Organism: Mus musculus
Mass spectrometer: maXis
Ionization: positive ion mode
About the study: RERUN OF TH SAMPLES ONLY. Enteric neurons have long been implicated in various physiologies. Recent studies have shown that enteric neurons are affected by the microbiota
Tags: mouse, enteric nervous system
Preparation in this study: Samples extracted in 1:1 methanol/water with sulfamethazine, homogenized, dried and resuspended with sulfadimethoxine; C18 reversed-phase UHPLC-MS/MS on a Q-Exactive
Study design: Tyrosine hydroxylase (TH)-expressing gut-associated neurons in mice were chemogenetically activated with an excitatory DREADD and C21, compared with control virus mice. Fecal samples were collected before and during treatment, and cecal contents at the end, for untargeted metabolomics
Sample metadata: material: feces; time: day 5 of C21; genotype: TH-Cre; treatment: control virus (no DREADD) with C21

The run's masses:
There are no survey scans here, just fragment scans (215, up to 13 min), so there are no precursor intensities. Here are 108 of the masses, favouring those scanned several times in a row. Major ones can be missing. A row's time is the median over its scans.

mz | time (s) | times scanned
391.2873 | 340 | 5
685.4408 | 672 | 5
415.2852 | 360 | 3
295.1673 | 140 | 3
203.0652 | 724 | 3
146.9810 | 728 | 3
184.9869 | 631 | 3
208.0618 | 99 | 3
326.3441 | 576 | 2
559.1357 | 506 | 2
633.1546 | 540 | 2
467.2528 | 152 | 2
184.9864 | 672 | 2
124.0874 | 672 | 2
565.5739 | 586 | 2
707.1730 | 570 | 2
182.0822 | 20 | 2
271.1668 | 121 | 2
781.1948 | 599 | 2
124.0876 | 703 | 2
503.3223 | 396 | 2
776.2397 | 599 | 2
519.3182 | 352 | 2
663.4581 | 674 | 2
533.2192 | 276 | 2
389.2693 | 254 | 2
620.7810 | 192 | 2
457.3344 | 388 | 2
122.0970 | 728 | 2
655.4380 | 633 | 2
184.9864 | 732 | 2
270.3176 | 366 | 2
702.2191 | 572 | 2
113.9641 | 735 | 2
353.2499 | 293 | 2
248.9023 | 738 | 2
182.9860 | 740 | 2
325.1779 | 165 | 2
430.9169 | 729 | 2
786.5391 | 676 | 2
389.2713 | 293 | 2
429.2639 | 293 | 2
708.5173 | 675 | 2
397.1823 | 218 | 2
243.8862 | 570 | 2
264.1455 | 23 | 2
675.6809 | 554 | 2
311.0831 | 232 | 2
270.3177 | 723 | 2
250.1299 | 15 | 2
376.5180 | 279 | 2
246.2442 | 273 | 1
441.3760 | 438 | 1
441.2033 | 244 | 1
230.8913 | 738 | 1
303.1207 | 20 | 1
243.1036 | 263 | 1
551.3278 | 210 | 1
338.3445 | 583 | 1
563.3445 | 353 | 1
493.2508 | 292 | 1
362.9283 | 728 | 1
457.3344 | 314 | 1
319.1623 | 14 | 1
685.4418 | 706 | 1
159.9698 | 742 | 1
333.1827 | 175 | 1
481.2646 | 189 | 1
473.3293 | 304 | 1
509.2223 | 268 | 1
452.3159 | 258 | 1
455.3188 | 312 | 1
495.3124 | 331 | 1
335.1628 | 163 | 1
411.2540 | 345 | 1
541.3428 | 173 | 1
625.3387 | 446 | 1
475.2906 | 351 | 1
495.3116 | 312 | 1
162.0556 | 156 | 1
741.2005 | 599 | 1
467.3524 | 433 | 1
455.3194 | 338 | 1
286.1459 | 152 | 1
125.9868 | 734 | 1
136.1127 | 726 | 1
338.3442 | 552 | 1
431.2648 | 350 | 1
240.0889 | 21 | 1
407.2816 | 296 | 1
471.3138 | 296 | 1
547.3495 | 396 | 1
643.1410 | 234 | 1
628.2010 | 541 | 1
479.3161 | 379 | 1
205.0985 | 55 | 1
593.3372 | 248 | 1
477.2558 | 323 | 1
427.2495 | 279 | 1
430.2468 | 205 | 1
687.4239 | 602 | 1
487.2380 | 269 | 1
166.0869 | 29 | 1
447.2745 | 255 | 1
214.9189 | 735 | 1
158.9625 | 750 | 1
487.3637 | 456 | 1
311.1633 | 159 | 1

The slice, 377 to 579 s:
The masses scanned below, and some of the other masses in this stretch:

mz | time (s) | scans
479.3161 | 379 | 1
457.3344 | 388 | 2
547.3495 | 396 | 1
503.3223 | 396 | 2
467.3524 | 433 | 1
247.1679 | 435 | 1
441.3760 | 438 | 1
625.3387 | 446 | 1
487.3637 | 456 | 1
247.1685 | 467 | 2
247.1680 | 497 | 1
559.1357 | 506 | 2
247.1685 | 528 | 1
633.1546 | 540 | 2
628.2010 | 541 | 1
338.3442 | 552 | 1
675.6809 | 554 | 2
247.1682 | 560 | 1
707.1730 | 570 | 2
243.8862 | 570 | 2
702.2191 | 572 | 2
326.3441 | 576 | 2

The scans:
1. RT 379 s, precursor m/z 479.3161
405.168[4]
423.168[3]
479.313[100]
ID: Ion formula C29H44NaO4+; adduct and structure open. This ion alone may not settle the call.

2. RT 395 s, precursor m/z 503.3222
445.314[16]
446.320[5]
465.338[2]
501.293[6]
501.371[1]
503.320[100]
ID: Likely formula C24H48O9 ([M+Na]+, ion C24H48NaO9+). This scan alone may not settle the call.
Possible structures for C24H48O9 [M+Na]+ (probability):
CCCCCCCCCCOCCOCCOCCOCCOCCOCCOCC(=O)O (0.33)
other (0.67)

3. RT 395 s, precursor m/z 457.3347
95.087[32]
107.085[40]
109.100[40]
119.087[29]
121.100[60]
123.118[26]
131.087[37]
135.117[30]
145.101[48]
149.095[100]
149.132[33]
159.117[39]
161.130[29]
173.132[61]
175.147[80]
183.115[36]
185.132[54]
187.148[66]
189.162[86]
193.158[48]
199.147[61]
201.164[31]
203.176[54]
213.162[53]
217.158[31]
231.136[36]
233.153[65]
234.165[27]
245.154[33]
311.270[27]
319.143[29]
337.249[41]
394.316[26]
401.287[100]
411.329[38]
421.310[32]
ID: Likely formula C29H44O4 ([M+H]+, ion C29H45O4+).
Possible structures for C29H44O4 [M+H]+ (probability):
30-Norhederagenin, C=C1CCC2(C(=O)O)CCC3(C)C(=CCC4C5(C)CCC(O)C(C)(CO)C5CCC43C)C2C1 (0.10)
CC(C)=CCCC1=C2C(CC3(C)C2CC(O)C2C4(C)CCC(O)C(C)C4CCC23C)OC1=O (0.04)
other (0.86)
Fragment ions:
107.085 C8H11+
121.100 C9H13+
135.117 C10H15+
145.101 C11H13+
149.095 C10H13O+
149.132 C11H17+
159.117 C12H15+
173.132 C13H17+
175.147 C13H19+
185.132 C14H17+
187.148 C14H19+
189.162 C14H21+
193.158 C13H21O+
199.147 C15H19+
201.164 C15H21+
217.158 C15H21O+
231.136 C15H19O2+
233.153 C15H21O2+
245.154 C16H21O2+
421.310 C29H41O2+ (2 H2O lost)

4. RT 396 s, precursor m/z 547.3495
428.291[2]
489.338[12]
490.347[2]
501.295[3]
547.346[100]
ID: Likely formula C26H52O10 ([M+Na]+, ion C26H52NaO10+). This scan alone may not settle the call.
Possible structures for C26H52O10 [M+Na]+ (probability):
CCCCCCCCCCOCCOCCOCCOCCOCCOCCOCCOCC(=O)O (0.37)
other (0.63)
Fragment ions:
489.338 C24H50NaO8+ (C2H2O2 lost)
547.346 C26H52NaO10+ precursor

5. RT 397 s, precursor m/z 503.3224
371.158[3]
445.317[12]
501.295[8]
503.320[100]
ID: Likely formula C24H48O9 ([M+Na]+, ion C24H48NaO9+). This scan alone may not settle the call.
Possible structures for C24H48O9 [M+Na]+ (probability):
CCCCCCCCCCOCCOCCOCCOCCOCCOCCOCC(=O)O (0.33)
other (0.67)
Fragment ions:
445.317 C24H45O7+
503.320 C24H48NaO9+ precursor

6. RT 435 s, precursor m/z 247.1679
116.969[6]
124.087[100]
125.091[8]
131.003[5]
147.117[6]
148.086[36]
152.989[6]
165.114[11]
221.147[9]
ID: Tentative composition C12H19N6+.
Fragment ions:
124.087 C6H10N3+
148.086 C8H10N3+ (C4H9N3 lost)
165.114 C8H13N4+ (C4H6N2 lost)

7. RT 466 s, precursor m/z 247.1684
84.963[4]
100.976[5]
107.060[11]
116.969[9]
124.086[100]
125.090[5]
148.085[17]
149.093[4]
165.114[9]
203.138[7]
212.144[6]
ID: Tentative composition C12H19N6+. This scan alone may not settle the call.
Fragment ions:
107.060 C6H7N2+
124.086 C6H10N3+

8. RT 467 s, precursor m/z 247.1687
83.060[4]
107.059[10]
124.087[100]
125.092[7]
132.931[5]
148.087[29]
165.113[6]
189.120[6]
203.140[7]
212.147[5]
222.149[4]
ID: Tentative composition C12H19N6+.
Fragment ions:
83.060 C4H7N2+
107.059 C6H7N2+
124.087 C6H10N3+
148.087 C8H10N3+ (C4H9N3 lost)
165.113 C8H13N4+ (C4H6N2 lost)

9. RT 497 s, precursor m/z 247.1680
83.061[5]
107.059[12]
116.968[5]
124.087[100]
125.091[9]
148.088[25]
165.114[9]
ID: Tentative composition C12H19N6+. This scan alone may not settle the call.
Fragment ions:
107.059 C6H7N2+
124.087 C6H10N3+
165.114 C8H13N4+ (C4H6N2 lost)

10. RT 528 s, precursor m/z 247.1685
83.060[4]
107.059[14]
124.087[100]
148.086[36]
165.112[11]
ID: Tentative composition C12H19N6+.
Fragment ions:
83.060 C4H7N2+
107.059 C6H7N2+
124.087 C6H10N3+
148.086 C8H10N3+ (C4H9N3 lost)

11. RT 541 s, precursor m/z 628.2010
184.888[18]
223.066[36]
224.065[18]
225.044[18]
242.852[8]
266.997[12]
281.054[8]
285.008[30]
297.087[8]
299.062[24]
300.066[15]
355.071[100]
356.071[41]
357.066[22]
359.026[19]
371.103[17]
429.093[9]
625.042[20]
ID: Reads as siloxane background ion.

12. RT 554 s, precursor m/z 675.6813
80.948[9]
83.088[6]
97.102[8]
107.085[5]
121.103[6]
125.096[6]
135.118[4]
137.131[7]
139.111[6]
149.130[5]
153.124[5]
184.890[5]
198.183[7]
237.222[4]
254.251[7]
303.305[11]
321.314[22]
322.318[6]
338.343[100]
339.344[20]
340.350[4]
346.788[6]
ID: Ion formula C44H87N2O2+; adduct and structure open. This scan alone may not settle the call.
Fragment ions:
97.102 C7H13+
107.085 C8H11+
125.096 C8H13O+
139.111 C9H15O+
237.222 C16H29O+
303.305 C22H39+
321.314 C22H41O+
338.343 C22H44NO+

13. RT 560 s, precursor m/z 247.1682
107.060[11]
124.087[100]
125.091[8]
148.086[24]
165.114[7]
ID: Tentative composition C12H19N6+.
Fragment ions:
107.060 C6H7N2+
124.087 C6H10N3+
148.086 C8H10N3+ (C4H9N3 lost)
165.114 C8H13N4+ (C4H6N2 lost)

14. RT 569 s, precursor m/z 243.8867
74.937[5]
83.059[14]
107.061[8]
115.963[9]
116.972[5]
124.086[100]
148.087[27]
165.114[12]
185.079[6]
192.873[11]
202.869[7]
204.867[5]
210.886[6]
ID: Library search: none. No formula scored well.

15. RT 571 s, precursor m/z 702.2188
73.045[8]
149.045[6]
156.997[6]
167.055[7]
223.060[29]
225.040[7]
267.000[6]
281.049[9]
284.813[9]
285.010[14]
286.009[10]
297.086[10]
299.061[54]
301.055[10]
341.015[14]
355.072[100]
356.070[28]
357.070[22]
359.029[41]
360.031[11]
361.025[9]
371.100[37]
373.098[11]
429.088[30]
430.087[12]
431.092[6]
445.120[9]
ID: Reads as siloxane background ion.

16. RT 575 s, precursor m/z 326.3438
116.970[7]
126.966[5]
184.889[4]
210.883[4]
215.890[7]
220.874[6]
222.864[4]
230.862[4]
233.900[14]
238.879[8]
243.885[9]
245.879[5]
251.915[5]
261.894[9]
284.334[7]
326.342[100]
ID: Ion formula C21H44NO+; adduct and structure open. This scan alone may not settle the call.

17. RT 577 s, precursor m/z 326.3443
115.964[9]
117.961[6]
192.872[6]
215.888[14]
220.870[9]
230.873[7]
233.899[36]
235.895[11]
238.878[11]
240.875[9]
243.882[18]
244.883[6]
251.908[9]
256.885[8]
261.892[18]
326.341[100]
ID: Tentative composition C21H44NO+. This scan alone may not settle the call. Some main peaks are unassigned, so the spectrum may be mixed.

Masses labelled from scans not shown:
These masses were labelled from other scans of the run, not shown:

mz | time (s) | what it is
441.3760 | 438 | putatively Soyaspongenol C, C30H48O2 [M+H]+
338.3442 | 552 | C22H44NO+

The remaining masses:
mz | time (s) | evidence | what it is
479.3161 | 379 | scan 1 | probably C29H44NaO4+
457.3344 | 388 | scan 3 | probably C29H44O4 [M+H]+
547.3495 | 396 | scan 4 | probably C26H52O10 [M+Na]+
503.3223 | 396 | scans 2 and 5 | probably C24H48O9 [M+Na]+
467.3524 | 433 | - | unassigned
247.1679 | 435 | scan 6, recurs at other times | tentatively C12H19N6+ (perhaps background, or a peak's tail)
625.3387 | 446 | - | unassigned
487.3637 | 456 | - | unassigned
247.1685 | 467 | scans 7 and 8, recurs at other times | tentatively C12H19N6+ (perhaps background, or a peak's tail)
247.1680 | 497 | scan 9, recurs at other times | tentatively C12H19N6+ (perhaps background, or a peak's tail)
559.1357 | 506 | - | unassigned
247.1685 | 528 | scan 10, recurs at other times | tentatively C12H19N6+ (perhaps background, or a peak's tail)
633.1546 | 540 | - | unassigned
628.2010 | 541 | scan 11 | probably a siloxane background ion
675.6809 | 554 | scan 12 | probably C44H87N2O2+
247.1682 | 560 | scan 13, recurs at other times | tentatively C12H19N6+ (perhaps background, or a peak's tail)
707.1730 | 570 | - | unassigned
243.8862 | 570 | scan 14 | unassigned
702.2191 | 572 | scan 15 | probably a siloxane background ion
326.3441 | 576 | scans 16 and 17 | probably C21H44NO+